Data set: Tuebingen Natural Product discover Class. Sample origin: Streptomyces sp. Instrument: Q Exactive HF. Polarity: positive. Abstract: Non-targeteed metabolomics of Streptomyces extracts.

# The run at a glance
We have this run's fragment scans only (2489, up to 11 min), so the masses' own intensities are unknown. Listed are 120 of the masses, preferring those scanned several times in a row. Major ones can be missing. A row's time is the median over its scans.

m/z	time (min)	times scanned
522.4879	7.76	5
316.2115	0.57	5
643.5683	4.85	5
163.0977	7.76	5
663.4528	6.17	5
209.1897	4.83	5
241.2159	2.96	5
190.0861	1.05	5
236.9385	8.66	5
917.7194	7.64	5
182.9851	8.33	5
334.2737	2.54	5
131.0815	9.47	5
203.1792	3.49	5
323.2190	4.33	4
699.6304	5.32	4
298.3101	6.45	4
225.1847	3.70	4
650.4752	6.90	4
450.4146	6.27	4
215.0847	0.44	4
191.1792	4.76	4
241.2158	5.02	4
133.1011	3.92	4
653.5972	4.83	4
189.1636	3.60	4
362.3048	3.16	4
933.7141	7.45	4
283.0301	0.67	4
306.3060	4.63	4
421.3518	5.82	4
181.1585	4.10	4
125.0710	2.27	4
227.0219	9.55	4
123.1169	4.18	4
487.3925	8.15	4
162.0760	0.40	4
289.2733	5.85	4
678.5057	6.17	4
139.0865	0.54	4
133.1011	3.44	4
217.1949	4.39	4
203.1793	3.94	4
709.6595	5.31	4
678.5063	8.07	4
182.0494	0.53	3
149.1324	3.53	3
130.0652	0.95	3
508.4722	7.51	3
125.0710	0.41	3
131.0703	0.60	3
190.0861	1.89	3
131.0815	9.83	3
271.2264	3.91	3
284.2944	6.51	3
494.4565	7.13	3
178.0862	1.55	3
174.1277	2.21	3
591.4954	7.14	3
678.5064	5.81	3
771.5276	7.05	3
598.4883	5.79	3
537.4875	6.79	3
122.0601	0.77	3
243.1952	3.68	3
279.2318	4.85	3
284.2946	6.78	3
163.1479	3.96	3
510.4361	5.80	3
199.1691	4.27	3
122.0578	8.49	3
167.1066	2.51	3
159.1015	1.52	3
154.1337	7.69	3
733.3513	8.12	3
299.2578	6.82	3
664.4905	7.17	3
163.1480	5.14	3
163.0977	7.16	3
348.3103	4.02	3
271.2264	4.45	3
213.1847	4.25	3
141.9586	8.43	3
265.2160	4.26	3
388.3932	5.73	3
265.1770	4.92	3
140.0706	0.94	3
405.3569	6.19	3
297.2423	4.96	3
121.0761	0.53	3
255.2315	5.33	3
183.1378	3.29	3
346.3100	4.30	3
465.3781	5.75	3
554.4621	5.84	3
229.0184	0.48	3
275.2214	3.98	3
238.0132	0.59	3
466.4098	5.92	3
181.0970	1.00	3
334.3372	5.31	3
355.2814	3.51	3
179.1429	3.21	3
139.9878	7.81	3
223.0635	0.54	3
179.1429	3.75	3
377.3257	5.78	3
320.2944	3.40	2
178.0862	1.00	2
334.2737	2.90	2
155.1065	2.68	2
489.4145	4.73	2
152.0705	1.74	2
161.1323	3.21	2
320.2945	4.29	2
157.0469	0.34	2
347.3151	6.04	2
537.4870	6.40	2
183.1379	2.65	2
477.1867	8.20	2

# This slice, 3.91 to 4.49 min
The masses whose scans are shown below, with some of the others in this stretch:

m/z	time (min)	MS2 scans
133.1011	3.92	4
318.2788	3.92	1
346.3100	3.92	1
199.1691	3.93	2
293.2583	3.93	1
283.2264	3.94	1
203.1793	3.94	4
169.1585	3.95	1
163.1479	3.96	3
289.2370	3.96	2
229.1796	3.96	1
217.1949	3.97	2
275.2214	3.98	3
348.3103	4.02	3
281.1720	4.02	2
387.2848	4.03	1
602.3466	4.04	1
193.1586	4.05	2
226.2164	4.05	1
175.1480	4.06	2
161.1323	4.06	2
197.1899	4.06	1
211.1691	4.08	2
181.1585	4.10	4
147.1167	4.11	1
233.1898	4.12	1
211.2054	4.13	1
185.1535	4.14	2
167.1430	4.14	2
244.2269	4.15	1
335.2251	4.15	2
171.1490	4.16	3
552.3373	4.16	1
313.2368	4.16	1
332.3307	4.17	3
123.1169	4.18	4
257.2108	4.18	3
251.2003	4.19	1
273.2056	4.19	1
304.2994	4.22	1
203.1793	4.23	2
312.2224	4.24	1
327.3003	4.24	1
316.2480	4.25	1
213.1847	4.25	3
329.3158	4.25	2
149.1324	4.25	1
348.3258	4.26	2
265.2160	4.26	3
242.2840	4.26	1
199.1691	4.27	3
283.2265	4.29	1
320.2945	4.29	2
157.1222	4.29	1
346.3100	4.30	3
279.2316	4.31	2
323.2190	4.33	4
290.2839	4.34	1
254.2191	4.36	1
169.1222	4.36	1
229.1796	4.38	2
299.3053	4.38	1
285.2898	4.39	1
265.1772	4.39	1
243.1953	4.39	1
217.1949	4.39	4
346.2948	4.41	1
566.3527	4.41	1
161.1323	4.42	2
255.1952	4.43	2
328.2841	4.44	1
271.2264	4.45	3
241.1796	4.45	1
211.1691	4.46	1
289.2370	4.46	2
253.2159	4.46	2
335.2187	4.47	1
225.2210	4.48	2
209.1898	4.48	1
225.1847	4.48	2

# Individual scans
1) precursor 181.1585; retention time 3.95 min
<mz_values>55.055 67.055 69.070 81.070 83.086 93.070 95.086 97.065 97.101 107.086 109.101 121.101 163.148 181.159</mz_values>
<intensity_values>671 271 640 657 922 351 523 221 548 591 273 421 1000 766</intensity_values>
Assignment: Ion formula C12H21O+; adduct and structure open. Confidence 1.00.
Fragment ions:
  181.159 precursor
  163.148 C12H19+
  121.101 C9H13+
  109.101 C8H13+
  107.086 C8H11+
  97.101 C7H13+
  97.065 C6H9O+
  95.086 C7H11+
  93.070 C7H9+
  83.086 C6H11+
  81.070 C6H9+
  69.070 C5H9+
  67.055 C5H7+
  55.055 C4H7+

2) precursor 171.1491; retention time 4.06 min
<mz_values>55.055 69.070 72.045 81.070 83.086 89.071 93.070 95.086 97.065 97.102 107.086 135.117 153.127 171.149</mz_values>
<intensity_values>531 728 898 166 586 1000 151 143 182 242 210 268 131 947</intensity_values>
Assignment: Tentatively 3-Cyclohexyl-1,1-dimethylurea, CN(C)C(=O)NC1CCCCC1 or a related isomer (C9H18N2O, [M+H]+). Confidence 0.54.
Fragment ions:
  171.149 precursor
  107.086 C8H11+
  97.102 C7H13+
  97.065 C6H9O+
  95.086 C7H11+
  93.070 C7H9+
  89.071 C3H9N2O+
  83.086 C6H11+
  81.070 C6H9+
  72.045 C3H6NO+
  69.070 C5H9+
  55.055 C4H7+
Possible structures for C9H18N2O [M+H]+ (probability):
  3-Cyclohexyl-1,1-dimethylurea, CN(C)C(=O)NC1CCCCC1 0.33
  other 0.67

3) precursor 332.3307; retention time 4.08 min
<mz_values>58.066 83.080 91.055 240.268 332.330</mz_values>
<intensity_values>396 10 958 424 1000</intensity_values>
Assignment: [M]+ of C23H42N: Benzyl-dimethyl-tetradecylammonium, CCCCCCCCCCCCCC[N+](C)(C)Cc1ccccc1, or an isomer much like it. Confidence 0.97. Likely class: Benzene and substituted derivatives.
Fragment ions:
  332.330 precursor
  240.268 C16H34N+
  91.055 C7H7+
  58.066 C3H8N+

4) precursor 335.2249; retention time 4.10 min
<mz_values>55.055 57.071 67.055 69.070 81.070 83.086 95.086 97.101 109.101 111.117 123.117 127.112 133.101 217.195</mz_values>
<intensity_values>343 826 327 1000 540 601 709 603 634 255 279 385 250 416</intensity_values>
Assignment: Fragments with one fitting formula: 133.101 C10H13+, 127.112 C8H15O+, 123.117 C9H15+, 111.117 C8H15+, 109.101 C8H13+, 97.101 C7H13+, 95.086 C7H11+, 83.086 C6H11+, 81.070 C6H9+, 69.070 C5H9+, 67.055 C5H7+. Formula: undetermined. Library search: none.

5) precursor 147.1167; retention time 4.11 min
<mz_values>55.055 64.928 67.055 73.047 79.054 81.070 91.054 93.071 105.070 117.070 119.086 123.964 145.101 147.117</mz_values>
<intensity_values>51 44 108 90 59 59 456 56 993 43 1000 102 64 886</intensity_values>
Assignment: Ion formula C11H15+; adduct and structure open. Confidence 1.00.
Fragment ions:
  147.117 precursor
  119.086 C9H11+
  117.070 C9H9+
  105.070 C8H9+
  93.071 C7H9+
  91.054 C7H7+
  81.070 C6H9+
  79.054 C6H7+
  67.055 C5H7+
  55.055 C4H7+

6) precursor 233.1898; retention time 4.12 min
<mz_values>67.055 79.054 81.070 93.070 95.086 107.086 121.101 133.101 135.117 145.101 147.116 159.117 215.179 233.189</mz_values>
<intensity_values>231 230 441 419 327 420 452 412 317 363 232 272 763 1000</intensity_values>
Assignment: Ion formula C16H25O+; adduct and structure open. Confidence 1.00.
Fragment ions:
  233.189 precursor
  215.179 C16H23+
  159.117 C12H15+
  145.101 C11H13+
  135.117 C10H15+
  133.101 C10H13+
  121.101 C9H13+
  107.086 C8H11+
  95.086 C7H11+
  93.070 C7H9+
  81.070 C6H9+
  79.054 C6H7+
  67.055 C5H7+

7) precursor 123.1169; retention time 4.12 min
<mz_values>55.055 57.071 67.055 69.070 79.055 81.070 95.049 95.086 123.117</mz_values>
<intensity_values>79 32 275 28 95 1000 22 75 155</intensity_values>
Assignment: Ion formula C9H15+; adduct and structure open. Confidence 1.00.
Fragment ions:
  123.117 precursor
  95.086 C7H11+
  81.070 C6H9+
  79.055 C6H7+
  67.055 C5H7+
  55.055 C4H7+

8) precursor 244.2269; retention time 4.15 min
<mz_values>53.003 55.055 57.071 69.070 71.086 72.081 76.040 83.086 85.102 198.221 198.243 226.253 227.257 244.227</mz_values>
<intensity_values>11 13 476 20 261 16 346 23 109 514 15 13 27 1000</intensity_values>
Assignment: Likely 2-(dodecylamino)acetic acid, CCCCCCCCCCCCNCC(=O)O or a close isomer (C14H29NO2, [M+H]+). Confidence 0.81. Likely class: Carboxylic acids and derivatives.
Fragment ions:
  244.227 precursor
  198.221 C13H28N+
  85.102 C6H13+
  83.086 C6H11+
  76.040 C2H6NO2+
  71.086 C5H11+
  57.071 C4H9+

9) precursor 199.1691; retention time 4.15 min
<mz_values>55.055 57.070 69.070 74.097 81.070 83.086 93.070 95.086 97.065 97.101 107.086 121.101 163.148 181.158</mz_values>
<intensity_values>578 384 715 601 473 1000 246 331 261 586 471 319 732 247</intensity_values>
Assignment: Ion formula C12H23O2+; adduct and structure open. Confidence 1.00.
Fragment ions:
  181.158 C12H21O+
  163.148 C12H19+
  121.101 C9H13+
  107.086 C8H11+
  97.101 C7H13+
  97.065 C6H9O+
  95.086 C7H11+
  93.070 C7H9+
  83.086 C6H11+
  81.070 C6H9+
  69.070 C5H9+
  57.070 C4H9+
  55.055 C4H7+

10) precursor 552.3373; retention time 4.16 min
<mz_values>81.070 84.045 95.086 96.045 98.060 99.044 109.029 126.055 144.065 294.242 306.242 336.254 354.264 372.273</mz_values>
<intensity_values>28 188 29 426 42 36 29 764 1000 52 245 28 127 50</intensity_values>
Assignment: Ion C26H50NO11+, likely [M+H]+ of C26H49NO11; structure open. Confidence 0.98. Likely class: Organooxygen compounds.
Fragment ions:
  354.264 C20H36NO4+
  144.065 C6H10NO3+
  126.055 C6H8NO2+
  98.060 C5H8NO+
  96.045 C5H6NO+
  84.045 C4H6NO+
Possible structures for C26H49NO11 [M+H]+ (probability):
  CCCCCCCCCCCCCC(=O)NC1C(OC2OC(CO)C(O)C(O)C2O)OC(CO)C(O)C1O (in silico) 0.06
  CCCCCCCCCCCCCC(=O)NC1C(O)OC(CO)C(OC2OC(CO)C(O)C(O)C2O)C1O (in silico) 0.04
  other 0.90

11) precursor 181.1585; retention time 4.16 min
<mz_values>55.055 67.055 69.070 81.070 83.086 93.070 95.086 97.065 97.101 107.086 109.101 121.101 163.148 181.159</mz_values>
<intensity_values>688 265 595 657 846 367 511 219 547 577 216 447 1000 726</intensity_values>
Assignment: Ion formula C12H21O+; adduct and structure open. Confidence 1.00.
Fragment ions:
  181.159 precursor
  163.148 C12H19+
  121.101 C9H13+
  109.101 C8H13+
  107.086 C8H11+
  97.101 C7H13+
  97.065 C6H9O+
  95.086 C7H11+
  93.070 C7H9+
  83.086 C6H11+
  81.070 C6H9+
  69.070 C5H9+
  67.055 C5H7+
  55.055 C4H7+

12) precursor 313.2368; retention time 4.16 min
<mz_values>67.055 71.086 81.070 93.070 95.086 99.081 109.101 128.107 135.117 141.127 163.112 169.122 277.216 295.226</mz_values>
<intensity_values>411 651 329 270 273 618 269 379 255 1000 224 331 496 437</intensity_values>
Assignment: Ion formula C18H33O4+; adduct and structure open. Confidence 1.00.
Fragment ions:
  169.122 C10H17O2+
  163.112 C11H15O+
  141.127 C9H17O+
  135.117 C10H15+
  109.101 C8H13+
  99.081 C6H11O+
  95.086 C7H11+
  93.070 C7H9+
  81.070 C6H9+
  71.086 C5H11+
  67.055 C5H7+

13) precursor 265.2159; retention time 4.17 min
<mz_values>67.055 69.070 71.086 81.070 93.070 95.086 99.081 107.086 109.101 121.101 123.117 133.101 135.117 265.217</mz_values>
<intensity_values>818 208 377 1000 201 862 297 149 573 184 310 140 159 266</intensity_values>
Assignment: Ion formula C17H29O2+; adduct and structure open. Confidence 1.00. Likely class: Fatty Acyls.
Fragment ions:
  265.217 precursor
  135.117 C10H15+
  133.101 C10H13+
  123.117 C9H15+
  121.101 C9H13+
  109.101 C8H13+
  107.086 C8H11+
  99.081 C6H11O+
  95.086 C7H11+
  93.070 C7H9+
  81.070 C6H9+
  71.086 C5H11+
  69.070 C5H9+
  67.055 C5H7+

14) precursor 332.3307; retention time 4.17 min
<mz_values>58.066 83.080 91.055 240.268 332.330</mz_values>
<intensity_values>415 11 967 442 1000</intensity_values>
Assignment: [M]+ of C23H42N: Benzyl-dimethyl-tetradecylammonium, CCCCCCCCCCCCCC[N+](C)(C)Cc1ccccc1, or an isomer much like it. Confidence 0.97. Likely class: Benzene and substituted derivatives.
Fragment ions:
  332.330 precursor
  240.268 C16H34N+
  91.055 C7H7+
  58.066 C3H8N+

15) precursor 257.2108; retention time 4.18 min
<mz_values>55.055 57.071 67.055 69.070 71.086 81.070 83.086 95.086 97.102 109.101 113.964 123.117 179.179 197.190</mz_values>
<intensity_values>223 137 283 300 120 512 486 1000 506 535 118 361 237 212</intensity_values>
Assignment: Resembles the [M+H-H2O]+ spectrum of 9,10-Dihydroxystearic acid (CCCCCCCCC(O)C(O)CCCCCCCC(=O)O, m/z 299.2581); the precursor differs by -C3H6. That gives C15H29O3+. The formula is firmer than the structure.
Fragment ions:
  123.117 C9H15+
  109.101 C8H13+
  97.102 C7H13+
  95.086 C7H11+
  83.086 C6H11+
  81.070 C6H9+
  71.086 C5H11+
  69.070 C5H9+
  67.055 C5H7+
  57.071 C4H9+
  55.055 C4H7+

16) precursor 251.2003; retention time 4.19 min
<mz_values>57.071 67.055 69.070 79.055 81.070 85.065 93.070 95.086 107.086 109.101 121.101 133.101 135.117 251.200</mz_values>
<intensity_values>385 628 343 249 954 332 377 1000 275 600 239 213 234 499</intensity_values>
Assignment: Ion formula C16H27O2+; adduct and structure open. Confidence 1.00. Likely class: Fatty Acyls.
Fragment ions:
  251.200 precursor
  135.117 C10H15+
  133.101 C10H13+
  121.101 C9H13+
  109.101 C8H13+
  107.086 C8H11+
  95.086 C7H11+
  93.070 C7H9+
  85.065 C5H9O+
  81.070 C6H9+
  79.055 C6H7+
  69.070 C5H9+
  67.055 C5H7+
  57.071 C4H9+

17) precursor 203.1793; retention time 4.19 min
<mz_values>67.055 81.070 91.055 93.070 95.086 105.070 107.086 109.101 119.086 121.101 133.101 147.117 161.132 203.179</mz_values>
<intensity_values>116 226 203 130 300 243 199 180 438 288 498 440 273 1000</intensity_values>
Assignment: Ion formula C15H23+; adduct and structure open. Confidence 1.00.
Fragment ions:
  203.179 precursor
  161.132 C12H17+
  147.117 C11H15+
  133.101 C10H13+
  121.101 C9H13+
  119.086 C9H11+
  109.101 C8H13+
  107.086 C8H11+
  105.070 C8H9+
  95.086 C7H11+
  93.070 C7H9+
  91.055 C7H7+
  81.070 C6H9+
  67.055 C5H7+

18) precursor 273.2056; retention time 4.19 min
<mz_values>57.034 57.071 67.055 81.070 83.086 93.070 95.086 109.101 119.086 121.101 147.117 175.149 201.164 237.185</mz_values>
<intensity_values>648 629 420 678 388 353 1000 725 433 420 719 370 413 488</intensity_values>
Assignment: Ion C15H29O4+, likely [M+H]+ of C15H28O4; structure open. Confidence 0.84.
Fragment ions:
  237.185 C15H25O2+
  201.164 C15H21+
  175.149 C13H19+
  147.117 C11H15+
  121.101 C9H13+
  119.086 C9H11+
  109.101 C8H13+
  95.086 C7H11+
  93.070 C7H9+
  83.086 C6H11+
  81.070 C6H9+
  67.055 C5H7+
  57.071 C4H9+
  57.034 C3H5O+

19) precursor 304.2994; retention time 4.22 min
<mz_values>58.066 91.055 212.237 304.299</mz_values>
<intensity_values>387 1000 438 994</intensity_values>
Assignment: [M]+ of C21H38N: Benzododecinium, CCCCCCCCCCCC[N+](C)(C)Cc1ccccc1, or an isomer much like it. Confidence 0.97. Likely class: Benzene and substituted derivatives.
Fragment ions:
  304.299 precursor
  212.237 C14H30N+
  91.055 C7H7+
  58.066 C3H8N+

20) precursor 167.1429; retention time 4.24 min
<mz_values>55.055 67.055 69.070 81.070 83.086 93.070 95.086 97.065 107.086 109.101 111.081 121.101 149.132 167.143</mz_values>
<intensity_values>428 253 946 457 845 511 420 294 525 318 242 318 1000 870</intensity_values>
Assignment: Ion formula C11H19O+; adduct and structure open. Confidence 1.00.
Fragment ions:
  167.143 precursor
  149.132 C11H17+
  121.101 C9H13+
  111.081 C7H11O+
  109.101 C8H13+
  107.086 C8H11+
  97.065 C6H9O+
  95.086 C7H11+
  93.070 C7H9+
  83.086 C6H11+
  81.070 C6H9+
  69.070 C5H9+
  67.055 C5H7+
  55.055 C4H7+

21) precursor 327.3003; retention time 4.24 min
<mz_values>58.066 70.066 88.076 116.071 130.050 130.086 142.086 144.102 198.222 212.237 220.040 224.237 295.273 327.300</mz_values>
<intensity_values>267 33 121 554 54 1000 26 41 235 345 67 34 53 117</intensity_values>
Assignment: Ion formula C19H39N2O2+; adduct and structure open. Confidence 0.96. Likely class: Carboxylic acids and derivatives.
Fragment ions:
  327.300 precursor
  212.237 C14H30N+
  198.222 C13H28N+
  144.102 C7H14NO2+
  130.086 C6H12NO2+
  116.071 C5H10NO2+
  88.076 C4H10NO+
  58.066 C3H8N+

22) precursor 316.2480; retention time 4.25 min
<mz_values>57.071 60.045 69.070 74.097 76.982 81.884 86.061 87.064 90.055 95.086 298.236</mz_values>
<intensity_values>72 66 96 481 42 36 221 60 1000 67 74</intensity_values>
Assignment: Ion formula C17H34NO4+; adduct and structure open. Confidence 0.99. Likely class: Carboxylic acids and derivatives.
Fragment ions:
  95.086 C7H11+
  90.055 C3H8NO2+
  86.061 C4H8NO+
  74.097 C4H12N+
  69.070 C5H9+
  60.045 C2H6NO+
  57.071 C4H9+

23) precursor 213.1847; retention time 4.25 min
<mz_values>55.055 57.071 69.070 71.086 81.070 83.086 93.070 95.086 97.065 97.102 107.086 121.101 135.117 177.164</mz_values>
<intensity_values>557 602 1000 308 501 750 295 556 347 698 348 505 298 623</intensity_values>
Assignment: Ion formula C13H25O2+; adduct and structure open. Confidence 1.00.
Fragment ions:
  177.164 C13H21+
  135.117 C10H15+
  107.086 C8H11+
  97.102 C7H13+
  97.065 C6H9O+
  95.086 C7H11+
  93.070 C7H9+
  83.086 C6H11+
  81.070 C6H9+
  71.086 C5H11+
  69.070 C5H9+
  57.071 C4H9+
  55.055 C4H7+

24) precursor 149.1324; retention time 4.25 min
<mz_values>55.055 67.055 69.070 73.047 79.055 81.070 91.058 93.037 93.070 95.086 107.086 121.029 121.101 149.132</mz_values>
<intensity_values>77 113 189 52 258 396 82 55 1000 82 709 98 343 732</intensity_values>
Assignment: Ion formula C11H17+; adduct and structure open. Possibly formed in the source. Confidence 1.00.
Fragment ions:
  149.132 precursor
  121.101 C9H13+
  107.086 C8H11+
  95.086 C7H11+
  93.070 C7H9+
  81.070 C6H9+
  79.055 C6H7+
  69.070 C5H9+
  67.055 C5H7+
  55.055 C4H7+

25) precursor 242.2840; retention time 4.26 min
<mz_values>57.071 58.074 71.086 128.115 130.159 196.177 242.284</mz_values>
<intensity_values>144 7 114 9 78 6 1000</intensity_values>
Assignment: Ion formula C16H36N+; adduct and structure open. Confidence 1.00. Likely class: Organonitrogen compounds.
Fragment ions:
  242.284 precursor
  130.159 C8H20N+
  71.086 C5H11+
  57.071 C4H9+

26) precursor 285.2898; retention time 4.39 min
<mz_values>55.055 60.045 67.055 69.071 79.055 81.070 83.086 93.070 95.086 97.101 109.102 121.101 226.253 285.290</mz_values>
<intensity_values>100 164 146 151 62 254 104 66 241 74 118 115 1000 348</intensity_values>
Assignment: Ion C17H37N2O+, likely [M+H]+ of C17H36N2O; structure open. Confidence 0.98.
Fragment ions:
  285.290 precursor
  226.253 C15H32N+
  121.101 C9H13+
  109.102 C8H13+
  97.101 C7H13+
  95.086 C7H11+
  93.070 C7H9+
  83.086 C6H11+
  81.070 C6H9+
  79.055 C6H7+
  69.071 C5H9+
  67.055 C5H7+
  60.045 C2H6NO+
  55.055 C4H7+

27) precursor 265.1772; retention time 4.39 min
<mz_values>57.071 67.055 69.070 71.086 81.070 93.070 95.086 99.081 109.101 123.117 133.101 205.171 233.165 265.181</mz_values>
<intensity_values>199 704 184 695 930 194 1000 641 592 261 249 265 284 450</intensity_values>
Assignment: Ion formula C14H26NaO3+; adduct and structure open. This ion alone may not settle the call. Confidence 0.98.
Fragment ions:
  265.181 precursor
  133.101 C10H13+
  123.117 C9H15+
  109.101 C8H13+
  99.081 C6H11O+
  95.086 C7H11+
  93.070 C7H9+
  81.070 C6H9+
  71.086 C5H11+
  69.070 C5H9+
  67.055 C5H7+
  57.071 C4H9+

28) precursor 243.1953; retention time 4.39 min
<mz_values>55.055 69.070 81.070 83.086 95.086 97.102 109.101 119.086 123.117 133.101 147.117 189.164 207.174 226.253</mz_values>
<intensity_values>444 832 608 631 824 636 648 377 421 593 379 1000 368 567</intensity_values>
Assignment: Ion formula C14H27O3+; adduct and structure open. Confidence 1.00.
Fragment ions:
  207.174 C14H23O+
  189.164 C14H21+
  147.117 C11H15+
  133.101 C10H13+
  123.117 C9H15+
  119.086 C9H11+
  109.101 C8H13+
  97.102 C7H13+
  95.086 C7H11+
  83.086 C6H11+
  81.070 C6H9+
  69.070 C5H9+
  55.055 C4H7+

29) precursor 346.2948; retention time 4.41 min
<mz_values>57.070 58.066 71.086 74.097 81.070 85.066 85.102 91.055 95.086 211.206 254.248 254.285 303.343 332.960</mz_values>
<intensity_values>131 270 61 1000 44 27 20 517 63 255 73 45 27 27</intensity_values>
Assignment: Ion formula C19H40NO4+; adduct and structure open. Confidence 0.92.
Fragment ions:
  254.285 C17H36N+
  254.248 C16H32NO+
  211.206 C14H27O+
  95.086 C7H11+
  91.055 C7H7+
  81.070 C6H9+
  74.097 C4H12N+
  71.086 C5H11+
  58.066 C3H8N+
  57.070 C4H9+

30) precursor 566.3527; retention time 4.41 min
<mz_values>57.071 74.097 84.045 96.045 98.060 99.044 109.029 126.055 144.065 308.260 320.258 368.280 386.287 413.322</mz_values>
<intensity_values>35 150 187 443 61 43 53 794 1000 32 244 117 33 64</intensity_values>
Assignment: Ion C27H52NO11+, likely [M+H]+ of C27H51NO11; structure open. Confidence 0.96. Likely class: Organooxygen compounds.
Fragment ions:
  368.280 C21H38NO4+
  144.065 C6H10NO3+
  126.055 C6H8NO2+
  109.029 C6H5O2+
  99.044 C5H7O2+
  98.060 C5H8NO+
  96.045 C5H6NO+
  84.045 C4H6NO+
  74.097 C4H12N+

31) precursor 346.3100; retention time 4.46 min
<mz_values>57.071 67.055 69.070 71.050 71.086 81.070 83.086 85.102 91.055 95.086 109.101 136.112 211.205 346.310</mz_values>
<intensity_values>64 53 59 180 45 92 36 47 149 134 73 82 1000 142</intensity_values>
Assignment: Ion C23H40NO+, likely [M]+ of C23H40NO; structure open. Confidence 0.96. Likely class: Benzene and substituted derivatives.
Fragment ions:
  346.310 precursor
  211.205 C14H27O+
  136.112 C9H14N+
  109.101 C8H13+
  95.086 C7H11+
  91.055 C7H7+
  85.102 C6H13+
  81.070 C6H9+
  71.086 C5H11+
  71.050 C4H7O+
  69.070 C5H9+
  67.055 C5H7+
  57.071 C4H9+
Possible structures for C23H40NO [M]+ (probability):
  CCCCCCCCCCC(=O)CCC[N+](C)(C)Cc1ccccc1 (in silico) 0.17
  other 0.83

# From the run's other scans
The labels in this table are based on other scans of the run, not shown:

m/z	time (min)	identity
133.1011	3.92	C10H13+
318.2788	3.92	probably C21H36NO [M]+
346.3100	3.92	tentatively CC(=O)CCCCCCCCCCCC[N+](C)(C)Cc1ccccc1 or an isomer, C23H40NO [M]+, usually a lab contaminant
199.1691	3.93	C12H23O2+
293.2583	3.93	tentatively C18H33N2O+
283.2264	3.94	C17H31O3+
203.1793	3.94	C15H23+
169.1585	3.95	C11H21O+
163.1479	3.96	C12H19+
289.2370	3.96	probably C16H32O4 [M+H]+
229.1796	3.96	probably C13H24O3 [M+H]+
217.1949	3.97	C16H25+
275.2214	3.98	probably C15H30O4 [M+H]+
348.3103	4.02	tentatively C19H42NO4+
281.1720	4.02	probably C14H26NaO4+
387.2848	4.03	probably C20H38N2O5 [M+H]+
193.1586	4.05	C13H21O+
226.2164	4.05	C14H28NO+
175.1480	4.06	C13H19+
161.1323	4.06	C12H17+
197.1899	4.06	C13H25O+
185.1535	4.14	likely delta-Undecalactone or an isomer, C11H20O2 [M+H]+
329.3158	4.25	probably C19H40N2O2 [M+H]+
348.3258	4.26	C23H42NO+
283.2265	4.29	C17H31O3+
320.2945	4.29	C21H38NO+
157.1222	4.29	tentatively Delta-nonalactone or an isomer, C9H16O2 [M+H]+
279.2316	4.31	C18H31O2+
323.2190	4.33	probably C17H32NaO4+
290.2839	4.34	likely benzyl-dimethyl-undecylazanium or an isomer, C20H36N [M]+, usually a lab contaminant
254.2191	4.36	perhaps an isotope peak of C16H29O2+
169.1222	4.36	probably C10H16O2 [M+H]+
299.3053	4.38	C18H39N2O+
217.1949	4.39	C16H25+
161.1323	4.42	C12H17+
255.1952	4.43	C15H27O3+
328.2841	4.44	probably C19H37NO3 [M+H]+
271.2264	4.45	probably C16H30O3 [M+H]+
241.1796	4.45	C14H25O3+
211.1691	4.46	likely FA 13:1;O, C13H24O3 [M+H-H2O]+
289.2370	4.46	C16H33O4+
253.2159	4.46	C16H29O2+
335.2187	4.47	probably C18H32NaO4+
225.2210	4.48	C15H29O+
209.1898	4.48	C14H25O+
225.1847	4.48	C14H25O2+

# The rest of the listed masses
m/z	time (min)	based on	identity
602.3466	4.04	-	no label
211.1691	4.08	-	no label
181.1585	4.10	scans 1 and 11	C12H21O+
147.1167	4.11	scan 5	C11H15+
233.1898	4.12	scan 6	C16H25O+
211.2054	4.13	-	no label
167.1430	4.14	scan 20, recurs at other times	C11H19O+ (perhaps background, or a peak's tail)
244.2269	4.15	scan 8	likely 2-(dodecylamino)acetic acid or an isomer, C14H29NO2 [M+H]+, usually a lab contaminant
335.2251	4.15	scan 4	no label
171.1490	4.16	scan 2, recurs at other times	tentatively 3-Cyclohexyl-1,1-dimethylurea or an isomer, C9H18N2O [M+H]+ (perhaps background, or a peak's tail)
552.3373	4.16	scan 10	probably C26H49NO11 [M+H]+
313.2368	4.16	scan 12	C18H33O4+
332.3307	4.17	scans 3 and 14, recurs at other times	Benzyl-dimethyl-tetradecylammonium or an isomer, C23H42N [M]+, usually a lab contaminant (perhaps background, or a peak's tail)
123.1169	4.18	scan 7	C9H15+
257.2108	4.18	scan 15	C15H29O3+
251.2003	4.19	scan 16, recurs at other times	C16H27O2+ (perhaps background, or a peak's tail)
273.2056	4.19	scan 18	probably C15H28O4 [M+H]+
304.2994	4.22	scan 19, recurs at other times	Benzododecinium or an isomer, C21H38N [M]+, usually a lab contaminant (perhaps background, or a peak's tail)
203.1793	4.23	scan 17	C15H23+
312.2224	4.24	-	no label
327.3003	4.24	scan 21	C19H39N2O2+
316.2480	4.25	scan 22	C17H34NO4+
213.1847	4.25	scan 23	C13H25O2+
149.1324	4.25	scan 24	C11H17+
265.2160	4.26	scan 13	C17H29O2+
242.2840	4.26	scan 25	C16H36N+
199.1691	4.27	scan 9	C12H23O2+
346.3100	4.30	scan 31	probably C23H40NO [M]+
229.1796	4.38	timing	probably [M+H]+ of the molecule that gives 211.1691 (likely FA 13:1;O)
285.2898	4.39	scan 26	probably C17H36N2O [M+H]+
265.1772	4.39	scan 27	probably C14H26NaO3+
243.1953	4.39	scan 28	C14H27O3+
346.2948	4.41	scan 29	C19H40NO4+
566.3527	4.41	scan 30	probably C27H51NO11 [M+H]+

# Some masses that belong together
- At 4.46 min, 2 masses probably come from one molecule, likely FA 13:1;O (C13H24O3): 211.1691 [M+H-H2O]+ and 229.1796 [M+H]+.